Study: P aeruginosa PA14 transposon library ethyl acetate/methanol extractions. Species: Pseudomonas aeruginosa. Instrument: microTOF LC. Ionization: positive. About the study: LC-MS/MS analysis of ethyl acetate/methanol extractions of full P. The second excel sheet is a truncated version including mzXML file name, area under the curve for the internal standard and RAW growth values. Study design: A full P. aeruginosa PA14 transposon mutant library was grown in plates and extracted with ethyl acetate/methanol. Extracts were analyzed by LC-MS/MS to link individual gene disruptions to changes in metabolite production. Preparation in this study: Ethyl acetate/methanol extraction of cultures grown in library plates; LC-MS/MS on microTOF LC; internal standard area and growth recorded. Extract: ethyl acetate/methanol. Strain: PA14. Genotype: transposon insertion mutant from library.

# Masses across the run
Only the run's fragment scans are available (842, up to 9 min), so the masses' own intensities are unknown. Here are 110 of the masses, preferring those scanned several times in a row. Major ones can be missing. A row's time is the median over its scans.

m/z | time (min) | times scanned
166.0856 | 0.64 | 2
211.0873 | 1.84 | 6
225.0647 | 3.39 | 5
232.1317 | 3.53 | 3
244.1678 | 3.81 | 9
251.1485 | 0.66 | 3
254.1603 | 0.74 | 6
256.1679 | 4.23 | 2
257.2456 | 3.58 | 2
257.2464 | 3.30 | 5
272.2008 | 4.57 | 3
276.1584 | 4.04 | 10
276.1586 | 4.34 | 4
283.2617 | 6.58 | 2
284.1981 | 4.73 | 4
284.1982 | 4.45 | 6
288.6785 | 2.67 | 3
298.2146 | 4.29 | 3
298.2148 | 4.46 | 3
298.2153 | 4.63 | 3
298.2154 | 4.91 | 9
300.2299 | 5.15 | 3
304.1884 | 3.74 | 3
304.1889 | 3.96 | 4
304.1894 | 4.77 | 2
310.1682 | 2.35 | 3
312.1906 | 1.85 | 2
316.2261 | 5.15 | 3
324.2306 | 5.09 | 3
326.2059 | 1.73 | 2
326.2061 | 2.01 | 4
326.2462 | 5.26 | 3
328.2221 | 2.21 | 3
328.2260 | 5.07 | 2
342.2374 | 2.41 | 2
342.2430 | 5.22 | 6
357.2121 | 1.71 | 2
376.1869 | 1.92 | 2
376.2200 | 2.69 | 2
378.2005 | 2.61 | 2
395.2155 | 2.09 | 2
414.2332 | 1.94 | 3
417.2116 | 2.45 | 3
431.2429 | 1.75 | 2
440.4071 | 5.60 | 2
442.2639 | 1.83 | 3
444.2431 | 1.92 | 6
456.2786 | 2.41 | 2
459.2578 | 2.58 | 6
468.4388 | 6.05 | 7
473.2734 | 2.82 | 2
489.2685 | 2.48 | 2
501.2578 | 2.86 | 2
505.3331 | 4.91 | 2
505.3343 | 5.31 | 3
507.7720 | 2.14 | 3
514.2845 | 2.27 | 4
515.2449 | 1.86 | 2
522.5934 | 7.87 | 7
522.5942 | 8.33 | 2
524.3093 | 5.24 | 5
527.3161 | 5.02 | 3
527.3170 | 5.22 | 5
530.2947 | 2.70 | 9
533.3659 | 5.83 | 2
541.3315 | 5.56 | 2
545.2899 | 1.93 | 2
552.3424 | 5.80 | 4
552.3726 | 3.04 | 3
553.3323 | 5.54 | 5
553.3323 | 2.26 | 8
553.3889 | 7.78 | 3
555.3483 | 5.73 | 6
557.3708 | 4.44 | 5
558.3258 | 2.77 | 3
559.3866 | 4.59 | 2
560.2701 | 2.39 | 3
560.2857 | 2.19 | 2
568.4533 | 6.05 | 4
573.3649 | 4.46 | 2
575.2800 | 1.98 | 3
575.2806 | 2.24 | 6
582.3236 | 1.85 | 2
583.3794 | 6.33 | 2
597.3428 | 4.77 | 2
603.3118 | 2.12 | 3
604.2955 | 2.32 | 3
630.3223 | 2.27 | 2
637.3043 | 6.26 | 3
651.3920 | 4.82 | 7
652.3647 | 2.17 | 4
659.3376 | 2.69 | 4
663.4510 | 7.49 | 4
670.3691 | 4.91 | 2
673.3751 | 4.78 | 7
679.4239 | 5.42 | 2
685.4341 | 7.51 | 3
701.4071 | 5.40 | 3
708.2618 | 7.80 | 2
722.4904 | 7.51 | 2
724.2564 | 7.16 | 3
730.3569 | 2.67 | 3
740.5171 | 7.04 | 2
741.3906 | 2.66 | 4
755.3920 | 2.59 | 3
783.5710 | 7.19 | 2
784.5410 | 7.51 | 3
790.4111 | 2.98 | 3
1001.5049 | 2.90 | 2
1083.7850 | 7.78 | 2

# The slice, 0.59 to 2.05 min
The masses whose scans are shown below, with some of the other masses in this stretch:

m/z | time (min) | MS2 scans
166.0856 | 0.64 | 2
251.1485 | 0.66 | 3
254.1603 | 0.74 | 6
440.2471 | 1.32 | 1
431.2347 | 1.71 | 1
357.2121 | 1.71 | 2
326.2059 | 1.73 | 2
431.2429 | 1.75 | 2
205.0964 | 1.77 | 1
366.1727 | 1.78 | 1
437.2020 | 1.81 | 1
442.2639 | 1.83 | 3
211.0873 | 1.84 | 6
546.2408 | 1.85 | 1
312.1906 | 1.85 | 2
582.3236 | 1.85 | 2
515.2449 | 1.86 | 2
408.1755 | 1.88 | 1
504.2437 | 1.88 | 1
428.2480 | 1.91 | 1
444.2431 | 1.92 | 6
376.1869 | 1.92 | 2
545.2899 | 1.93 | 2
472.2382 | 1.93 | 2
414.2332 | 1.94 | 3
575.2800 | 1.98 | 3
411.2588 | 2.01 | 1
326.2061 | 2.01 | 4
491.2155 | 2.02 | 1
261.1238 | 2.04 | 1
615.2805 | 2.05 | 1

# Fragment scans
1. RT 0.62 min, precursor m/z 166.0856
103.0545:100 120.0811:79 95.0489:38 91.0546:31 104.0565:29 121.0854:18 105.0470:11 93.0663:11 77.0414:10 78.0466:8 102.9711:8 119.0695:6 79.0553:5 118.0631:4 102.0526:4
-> Tentatively Phenylalanine, NC(Cc1ccccc1)C(=O)O or a related isomer (C9H11NO2, [M+H]+).
Structure candidates for C9H11NO2 [M+H]+, most likely first:
  Phenylalanine, NC(Cc1ccccc1)C(=O)O: 0.35
  other: 0.65

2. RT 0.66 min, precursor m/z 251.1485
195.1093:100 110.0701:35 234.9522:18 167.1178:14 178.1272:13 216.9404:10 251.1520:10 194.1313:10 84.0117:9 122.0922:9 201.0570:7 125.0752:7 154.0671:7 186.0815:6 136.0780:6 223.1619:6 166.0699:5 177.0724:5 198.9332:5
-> Tentative composition C12H19N4O2+. This scan alone may not settle the call. Some main peaks are unassigned, so the spectrum may be mixed.

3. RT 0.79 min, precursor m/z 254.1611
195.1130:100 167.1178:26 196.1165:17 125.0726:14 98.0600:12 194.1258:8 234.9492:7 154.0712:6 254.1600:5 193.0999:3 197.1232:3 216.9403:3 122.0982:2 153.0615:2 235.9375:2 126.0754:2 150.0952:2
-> Tentatively Verpacamide A, NC(N)=NCCCC1NC(=O)C2CCCN2C1=O or a related isomer (C11H19N5O2, [M+H]+). Class: Carboxylic acids and derivatives.

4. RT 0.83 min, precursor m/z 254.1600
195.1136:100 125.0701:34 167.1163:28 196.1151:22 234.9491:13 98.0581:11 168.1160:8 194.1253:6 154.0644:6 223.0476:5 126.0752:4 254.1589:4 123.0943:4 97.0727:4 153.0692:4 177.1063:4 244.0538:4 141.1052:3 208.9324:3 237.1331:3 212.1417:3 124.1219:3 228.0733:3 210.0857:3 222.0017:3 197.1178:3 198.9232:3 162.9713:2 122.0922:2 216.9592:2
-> Tentative composition C11H20N5O2+. This scan alone may not settle the call.
Structure candidates for C11H19N5O2 [M+H]+, most likely first:
  Verpacamide A, NC(N)=NCCCC1NC(=O)C2CCCN2C1=O: 0.27
  other: 0.73

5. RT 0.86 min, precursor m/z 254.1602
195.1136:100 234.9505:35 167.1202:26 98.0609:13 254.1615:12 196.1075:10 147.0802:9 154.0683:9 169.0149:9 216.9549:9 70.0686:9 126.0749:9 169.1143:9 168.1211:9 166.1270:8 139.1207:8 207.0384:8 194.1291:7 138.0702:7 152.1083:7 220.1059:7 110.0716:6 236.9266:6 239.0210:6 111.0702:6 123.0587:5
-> Ion C11H20N5O2+, likely [M+H]+ of C11H19N5O2; structure open.
Structure candidates for C11H19N5O2 [M+H]+, most likely first:
  Verpacamide A, NC(N)=NCCCC1NC(=O)C2CCCN2C1=O: 0.38
  other: 0.62

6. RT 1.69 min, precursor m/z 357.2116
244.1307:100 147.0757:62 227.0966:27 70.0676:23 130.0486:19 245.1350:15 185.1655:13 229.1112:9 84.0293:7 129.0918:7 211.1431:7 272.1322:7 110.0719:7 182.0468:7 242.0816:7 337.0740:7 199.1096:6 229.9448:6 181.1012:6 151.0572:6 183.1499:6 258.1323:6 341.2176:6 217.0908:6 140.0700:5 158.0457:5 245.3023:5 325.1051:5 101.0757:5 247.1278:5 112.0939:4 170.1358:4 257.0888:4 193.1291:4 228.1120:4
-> Tentatively Ile-Pro-Gln, CCC(C)C(N)C(=O)N1CCCC1C(=O)NC(CCC(N)=O)C(=O)O or a related isomer (C16H28N4O5, [M+H]+).
Structure candidates for C16H28N4O5 [M+H]+, most likely first:
  Ile-Pro-Gln, CCC(C)C(N)C(=O)N1CCCC1C(=O)NC(CCC(N)=O)C(=O)O: 0.38
  Leu-Pro-Gln, CC(C)CC(N)C(=O)N1CCCC1C(=O)NC(CCC(N)=O)C(=O)O: 0.20
  other: 0.42

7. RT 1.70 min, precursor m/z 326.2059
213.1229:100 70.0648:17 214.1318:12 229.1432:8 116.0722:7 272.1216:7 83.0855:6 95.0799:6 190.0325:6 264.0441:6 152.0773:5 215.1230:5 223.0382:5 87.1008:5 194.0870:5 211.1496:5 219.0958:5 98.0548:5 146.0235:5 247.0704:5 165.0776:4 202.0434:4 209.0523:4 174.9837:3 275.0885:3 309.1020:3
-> Tentative composition C16H28N3O4+.
Structure candidates for C16H27N3O4 [M+H]+, most likely first:
  Ile-Pro-Pro, CCC(C)C(N)C(=O)N1CCCC1C(=O)N1CCCC1C(=O)O: 0.38
  Leu-Pro-Pro, CC(C)CC(N)C(=O)N1CCCC1C(=O)N1CCCC1C(=O)O: 0.15
  other: 0.47

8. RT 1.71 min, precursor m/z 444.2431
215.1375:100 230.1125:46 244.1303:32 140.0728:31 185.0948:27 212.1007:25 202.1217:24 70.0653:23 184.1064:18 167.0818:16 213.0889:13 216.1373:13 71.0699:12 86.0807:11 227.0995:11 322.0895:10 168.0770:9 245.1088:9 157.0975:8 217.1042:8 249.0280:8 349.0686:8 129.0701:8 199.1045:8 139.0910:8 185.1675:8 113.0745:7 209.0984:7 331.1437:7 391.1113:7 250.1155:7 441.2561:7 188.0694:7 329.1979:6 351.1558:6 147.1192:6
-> Ion C19H34N5O7+, likely [M+H]+ of C19H33N5O7; structure open.
Structure candidates for C19H33N5O7 [M+H]+, most likely first:
  CC(C)C(NC(=O)C1CCCN1C(=O)C(NC(=O)C(N)CCC(N)=O)C(C)O)C(=O)O (in silico): 0.16
  other: 0.84

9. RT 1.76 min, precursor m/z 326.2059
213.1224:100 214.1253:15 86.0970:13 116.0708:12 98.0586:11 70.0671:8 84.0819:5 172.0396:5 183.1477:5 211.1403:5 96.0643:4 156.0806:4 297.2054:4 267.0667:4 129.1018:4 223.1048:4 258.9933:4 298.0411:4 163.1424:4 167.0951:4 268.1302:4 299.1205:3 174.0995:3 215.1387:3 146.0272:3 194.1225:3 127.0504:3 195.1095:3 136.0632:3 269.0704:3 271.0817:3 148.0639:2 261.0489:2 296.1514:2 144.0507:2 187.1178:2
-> Tentatively Ile-Pro-Pro, CCC(C)C(N)C(=O)N1CCCC1C(=O)N1CCCC1C(=O)O or a related isomer (C16H27N3O4, [M+H]+). Class: Polypeptides.
Structure candidates for C16H27N3O4 [M+H]+, most likely first:
  Ile-Pro-Pro, CCC(C)C(N)C(=O)N1CCCC1C(=O)N1CCCC1C(=O)O: 0.34
  Leu-Pro-Pro, CC(C)CC(N)C(=O)N1CCCC1C(=O)N1CCCC1C(=O)O: 0.30
  other: 0.36

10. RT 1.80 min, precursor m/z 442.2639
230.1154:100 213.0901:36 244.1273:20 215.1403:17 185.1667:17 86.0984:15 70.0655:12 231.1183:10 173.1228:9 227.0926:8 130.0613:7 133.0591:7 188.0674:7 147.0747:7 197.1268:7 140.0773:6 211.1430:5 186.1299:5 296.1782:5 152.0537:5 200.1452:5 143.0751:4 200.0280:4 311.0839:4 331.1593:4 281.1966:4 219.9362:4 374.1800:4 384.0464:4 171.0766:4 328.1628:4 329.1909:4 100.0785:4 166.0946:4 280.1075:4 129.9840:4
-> Ion C20H36N5O6+, likely [M+H]+ of C20H35N5O6; structure open.
Structure candidates for C20H35N5O6 [M+H]+, most likely first:
  CCC(C)C(N)C(=O)NC(C(=O)N1CCCC1C(=O)NC(CC(N)=O)C(=O)O)C(C)C (in silico): 0.10
  CC(C)CC(N)C(=O)NC(C(=O)N1CCCC1C(=O)NC(CC(N)=O)C(=O)O)C(C)C (in silico): 0.05
  other: 0.85

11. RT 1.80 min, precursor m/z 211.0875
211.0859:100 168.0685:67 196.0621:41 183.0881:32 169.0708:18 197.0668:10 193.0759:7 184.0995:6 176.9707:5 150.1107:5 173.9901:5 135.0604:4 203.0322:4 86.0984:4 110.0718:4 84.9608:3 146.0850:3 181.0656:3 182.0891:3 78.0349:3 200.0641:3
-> Losses from the precursor: H2O to 193.0759. [M+H]+ of C13H10N2O; best candidate, uncertain: Pyocyanin, C[n+]1c2ccccc2nc2c([O-])cccc21. This scan alone may not settle the call.
Structure candidates, most likely first:
  Pyocyanin, C[n+]1c2ccccc2nc2c([O-])cccc21 as [M+H]+: 0.69
  C[n+]1c2ccccc2nc2cc(O)ccc21 as [M]+: 0.08
  other: 0.23

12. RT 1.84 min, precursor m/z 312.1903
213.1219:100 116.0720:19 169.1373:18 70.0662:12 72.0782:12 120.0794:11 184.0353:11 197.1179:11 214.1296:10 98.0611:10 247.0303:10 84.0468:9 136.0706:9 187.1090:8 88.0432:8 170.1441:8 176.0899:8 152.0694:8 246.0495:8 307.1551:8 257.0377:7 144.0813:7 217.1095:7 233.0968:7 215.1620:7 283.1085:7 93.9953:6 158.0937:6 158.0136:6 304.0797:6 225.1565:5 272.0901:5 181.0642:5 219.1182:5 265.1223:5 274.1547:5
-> Tentatively Val-pro-pro, CC(C)C(N)C(=O)N1CCCC1C(=O)N1CCCC1C(=O)O or a related isomer (C15H25N3O4, [M+H]+).

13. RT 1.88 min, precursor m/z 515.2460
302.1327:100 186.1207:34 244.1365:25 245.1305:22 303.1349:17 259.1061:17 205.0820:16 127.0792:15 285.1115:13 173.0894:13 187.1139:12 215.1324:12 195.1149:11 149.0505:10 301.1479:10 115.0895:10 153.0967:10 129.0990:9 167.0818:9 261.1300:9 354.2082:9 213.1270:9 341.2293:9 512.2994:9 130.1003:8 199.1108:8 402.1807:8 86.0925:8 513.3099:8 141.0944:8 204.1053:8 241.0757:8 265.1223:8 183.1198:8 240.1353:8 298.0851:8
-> Ion C21H35N6O9+, likely [M+H]+ of C21H34N6O9; structure open. Class: Carboxylic acids and derivatives. This scan alone may not settle the call.
Structure candidates for C21H34N6O9 [M+H]+, most likely first:
  CC(C)C(NC(=O)C(N)CC(N)=O)C(=O)N1CCCC1C(=O)NCC(=O)NC(CCC(=O)O)C(=O)O (in silico): 0.19
  other: 0.81

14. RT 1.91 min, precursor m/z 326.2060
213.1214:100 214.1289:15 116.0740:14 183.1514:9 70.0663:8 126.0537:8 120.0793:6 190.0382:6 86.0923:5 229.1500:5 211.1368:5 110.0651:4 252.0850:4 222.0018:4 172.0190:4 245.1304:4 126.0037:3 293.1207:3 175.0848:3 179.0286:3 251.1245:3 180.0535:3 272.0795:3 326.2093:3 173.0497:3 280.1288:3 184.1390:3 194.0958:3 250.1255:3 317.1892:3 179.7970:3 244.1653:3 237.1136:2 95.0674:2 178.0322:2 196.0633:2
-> Tentatively Ile-Pro-Pro, CCC(C)C(N)C(=O)N1CCCC1C(=O)N1CCCC1C(=O)O or a related isomer (C16H27N3O4, [M+H]+). Class: Polypeptides.
Structure candidates for C16H27N3O4 [M+H]+, most likely first:
  Ile-Pro-Pro, CCC(C)C(N)C(=O)N1CCCC1C(=O)N1CCCC1C(=O)O: 0.37
  Leu-Pro-Pro, CC(C)CC(N)C(=O)N1CCCC1C(=O)N1CCCC1C(=O)O: 0.30
  other: 0.33

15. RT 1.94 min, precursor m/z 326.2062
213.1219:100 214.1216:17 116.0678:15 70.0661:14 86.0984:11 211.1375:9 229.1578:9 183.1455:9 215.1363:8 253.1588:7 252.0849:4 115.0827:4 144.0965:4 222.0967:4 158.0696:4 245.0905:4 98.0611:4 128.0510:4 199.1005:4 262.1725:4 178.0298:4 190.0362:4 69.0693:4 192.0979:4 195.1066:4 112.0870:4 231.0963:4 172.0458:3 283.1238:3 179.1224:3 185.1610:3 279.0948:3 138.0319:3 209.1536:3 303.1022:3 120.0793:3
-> Ion C16H28N3O4+, likely [M+H]+ of C16H27N3O4; structure open.
Structure candidates for C16H27N3O4 [M+H]+, most likely first:
  Ile-Pro-Pro, CCC(C)C(N)C(=O)N1CCCC1C(=O)N1CCCC1C(=O)O: 0.38
  Leu-Pro-Pro, CC(C)CC(N)C(=O)N1CCCC1C(=O)N1CCCC1C(=O)O: 0.24
  other: 0.38

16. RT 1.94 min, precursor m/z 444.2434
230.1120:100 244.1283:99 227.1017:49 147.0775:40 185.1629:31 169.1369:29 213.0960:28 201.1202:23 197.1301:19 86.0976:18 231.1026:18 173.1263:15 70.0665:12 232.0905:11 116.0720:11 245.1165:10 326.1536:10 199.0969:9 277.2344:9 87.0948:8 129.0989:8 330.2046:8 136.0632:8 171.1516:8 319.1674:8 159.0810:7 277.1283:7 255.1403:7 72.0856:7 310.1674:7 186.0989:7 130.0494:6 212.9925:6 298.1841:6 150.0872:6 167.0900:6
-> Ion C19H34N5O7+, likely [M+H]+ of C19H33N5O7; structure open. This scan alone may not settle the call.
Structure candidates for C19H33N5O7 [M+H]+, most likely first:
  CC(C)C(NC(=O)C1CCCN1C(=O)C(NC(=O)C(N)CCC(N)=O)C(C)O)C(=O)O (in silico): 0.10
  other: 0.90

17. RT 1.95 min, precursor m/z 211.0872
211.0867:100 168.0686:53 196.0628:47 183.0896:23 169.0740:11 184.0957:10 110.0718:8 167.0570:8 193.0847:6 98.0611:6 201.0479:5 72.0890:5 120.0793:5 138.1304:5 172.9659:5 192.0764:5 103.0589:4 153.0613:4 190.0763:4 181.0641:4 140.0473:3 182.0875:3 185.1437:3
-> Likely Pyocyanin, C[n+]1c2ccccc2nc2c([O-])cccc21 (C13H10N2O, [M+H]+). Class: Diazanaphthalenes.
Structure candidates for C13H10N2O [M+H]+, most likely first:
  Pyocyanin, C[n+]1c2ccccc2nc2c([O-])cccc21: 0.86
  other: 0.14

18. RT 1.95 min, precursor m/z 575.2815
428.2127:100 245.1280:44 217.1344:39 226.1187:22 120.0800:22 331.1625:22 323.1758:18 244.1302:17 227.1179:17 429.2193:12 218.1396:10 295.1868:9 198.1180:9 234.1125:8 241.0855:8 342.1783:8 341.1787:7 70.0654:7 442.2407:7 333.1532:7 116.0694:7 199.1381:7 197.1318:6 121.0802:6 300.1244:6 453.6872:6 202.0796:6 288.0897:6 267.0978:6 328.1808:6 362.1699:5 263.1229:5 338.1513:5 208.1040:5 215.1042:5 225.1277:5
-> Losses from the precursor: C6H10O4 to 429.2193. Tentative composition C27H39N6O8+.
Structure candidates for C27H38N6O8 [M+H]+, most likely first:
  NC(=O)CCC(NC(=O)C1CCCN1C(=O)C1CCCN1C(=O)C(N)Cc1ccccc1)C(=O)NC(CO)C(=O)O: 0.31
  other: 0.69

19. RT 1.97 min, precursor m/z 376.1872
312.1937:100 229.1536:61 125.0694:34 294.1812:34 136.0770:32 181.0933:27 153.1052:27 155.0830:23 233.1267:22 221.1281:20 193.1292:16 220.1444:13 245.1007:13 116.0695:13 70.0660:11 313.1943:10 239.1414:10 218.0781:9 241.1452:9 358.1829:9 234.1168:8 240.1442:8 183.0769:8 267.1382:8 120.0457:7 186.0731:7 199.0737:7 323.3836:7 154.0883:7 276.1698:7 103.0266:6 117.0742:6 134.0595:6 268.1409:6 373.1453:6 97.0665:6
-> Tentative composition C19H26N3O5+. This scan alone may not settle the call.
Structure candidates for C19H25N3O5 [M+H]+, most likely first:
  Pro-Tyr-Pro, O=C(NC(Cc1ccc(O)cc1)C(=O)N1CCCC1C(=O)O)C1CCCN1: 0.24
  other: 0.76

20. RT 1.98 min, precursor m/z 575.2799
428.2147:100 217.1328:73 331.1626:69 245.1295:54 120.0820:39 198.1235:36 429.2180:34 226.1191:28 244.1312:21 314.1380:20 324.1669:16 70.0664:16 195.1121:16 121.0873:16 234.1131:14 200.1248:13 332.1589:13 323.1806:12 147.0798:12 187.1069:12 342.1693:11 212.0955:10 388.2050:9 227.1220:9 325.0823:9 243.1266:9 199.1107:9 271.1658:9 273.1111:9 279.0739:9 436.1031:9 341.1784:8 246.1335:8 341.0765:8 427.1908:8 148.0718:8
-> Likely NC(=O)CCC(NC(=O)C1CCCN1C(=O)C1CCCN1C(=O)C(N)Cc1ccccc1)C(=O)NC(CO)C(=O)O or a close isomer (C27H38N6O8, [M+H]+). Class: Polypeptides.

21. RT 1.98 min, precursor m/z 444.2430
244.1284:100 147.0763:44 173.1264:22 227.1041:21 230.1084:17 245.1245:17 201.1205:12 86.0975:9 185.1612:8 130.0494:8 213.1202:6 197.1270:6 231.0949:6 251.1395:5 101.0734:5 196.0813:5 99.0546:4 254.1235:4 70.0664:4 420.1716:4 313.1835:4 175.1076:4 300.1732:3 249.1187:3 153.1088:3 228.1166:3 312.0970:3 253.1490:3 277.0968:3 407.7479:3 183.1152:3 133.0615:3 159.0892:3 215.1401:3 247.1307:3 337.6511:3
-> Tentative composition C19H34N5O7+. This scan alone may not settle the call.

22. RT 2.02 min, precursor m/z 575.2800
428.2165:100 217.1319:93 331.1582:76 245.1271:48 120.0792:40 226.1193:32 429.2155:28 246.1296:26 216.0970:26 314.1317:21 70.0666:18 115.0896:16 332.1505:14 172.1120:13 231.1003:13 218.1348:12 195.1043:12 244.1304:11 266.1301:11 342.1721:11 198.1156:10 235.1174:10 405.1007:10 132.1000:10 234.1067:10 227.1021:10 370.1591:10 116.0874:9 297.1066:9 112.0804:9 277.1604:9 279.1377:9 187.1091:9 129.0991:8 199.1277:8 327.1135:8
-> Losses from the precursor: C6H10O4 to 429.2155. Likely NC(=O)CCC(NC(=O)C1CCCN1C(=O)C1CCCN1C(=O)C(N)Cc1ccccc1)C(=O)NC(CO)C(=O)O or a close isomer (C27H38N6O8, [M+H]+). Class: Polypeptides.

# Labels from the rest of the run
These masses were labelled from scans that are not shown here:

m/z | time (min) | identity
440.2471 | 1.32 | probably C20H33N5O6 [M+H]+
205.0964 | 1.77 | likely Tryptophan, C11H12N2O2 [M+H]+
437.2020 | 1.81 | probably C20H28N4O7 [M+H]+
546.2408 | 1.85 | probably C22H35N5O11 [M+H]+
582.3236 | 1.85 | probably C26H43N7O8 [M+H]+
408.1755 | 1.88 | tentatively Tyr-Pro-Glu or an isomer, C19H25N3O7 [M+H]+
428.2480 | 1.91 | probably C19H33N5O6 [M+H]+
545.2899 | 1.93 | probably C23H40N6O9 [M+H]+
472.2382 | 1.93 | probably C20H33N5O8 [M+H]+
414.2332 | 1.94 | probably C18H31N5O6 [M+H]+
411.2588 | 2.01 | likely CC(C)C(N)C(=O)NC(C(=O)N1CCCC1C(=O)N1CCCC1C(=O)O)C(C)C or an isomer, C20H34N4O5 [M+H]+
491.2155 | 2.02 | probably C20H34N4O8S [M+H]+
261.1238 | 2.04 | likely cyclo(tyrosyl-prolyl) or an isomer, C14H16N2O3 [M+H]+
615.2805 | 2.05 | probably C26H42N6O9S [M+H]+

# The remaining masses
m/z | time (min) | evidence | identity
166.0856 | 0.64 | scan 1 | tentatively Phenylalanine or an isomer, C9H11NO2 [M+H]+
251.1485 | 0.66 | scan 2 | tentatively C12H19N4O2+ (the spectrum may be mixed)
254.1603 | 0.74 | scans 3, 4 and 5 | tentatively Verpacamide A or an isomer, C11H19N5O2 [M+H]+
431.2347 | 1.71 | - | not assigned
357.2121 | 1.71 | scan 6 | tentatively Ile-Pro-Gln or an isomer, C16H28N4O5 [M+H]+
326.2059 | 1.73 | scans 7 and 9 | tentatively Ile-Pro-Pro or an isomer, C16H27N3O4 [M+H]+
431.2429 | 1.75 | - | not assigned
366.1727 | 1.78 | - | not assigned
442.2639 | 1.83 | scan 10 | probably C20H35N5O6 [M+H]+
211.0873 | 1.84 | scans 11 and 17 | likely Pyocyanin, C13H10N2O [M+H]+
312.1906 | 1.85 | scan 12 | tentatively Val-pro-pro or an isomer, C15H25N3O4 [M+H]+
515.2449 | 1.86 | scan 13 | probably C21H34N6O9 [M+H]+
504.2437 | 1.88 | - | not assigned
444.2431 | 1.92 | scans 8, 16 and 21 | probably C19H33N5O7 [M+H]+
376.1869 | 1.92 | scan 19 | tentatively C19H26N3O5+
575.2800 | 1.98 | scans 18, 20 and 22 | likely NC(=O)CCC(NC(=O)C1CCCN1C(=O)C1CCCN1C(=O)C(N)Cc1ccccc1)C(=O)NC(CO)C(=O)O or an isomer, C27H38N6O8 [M+H]+
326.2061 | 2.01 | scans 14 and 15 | tentatively Ile-Pro-Pro or an isomer, C16H27N3O4 [M+H]+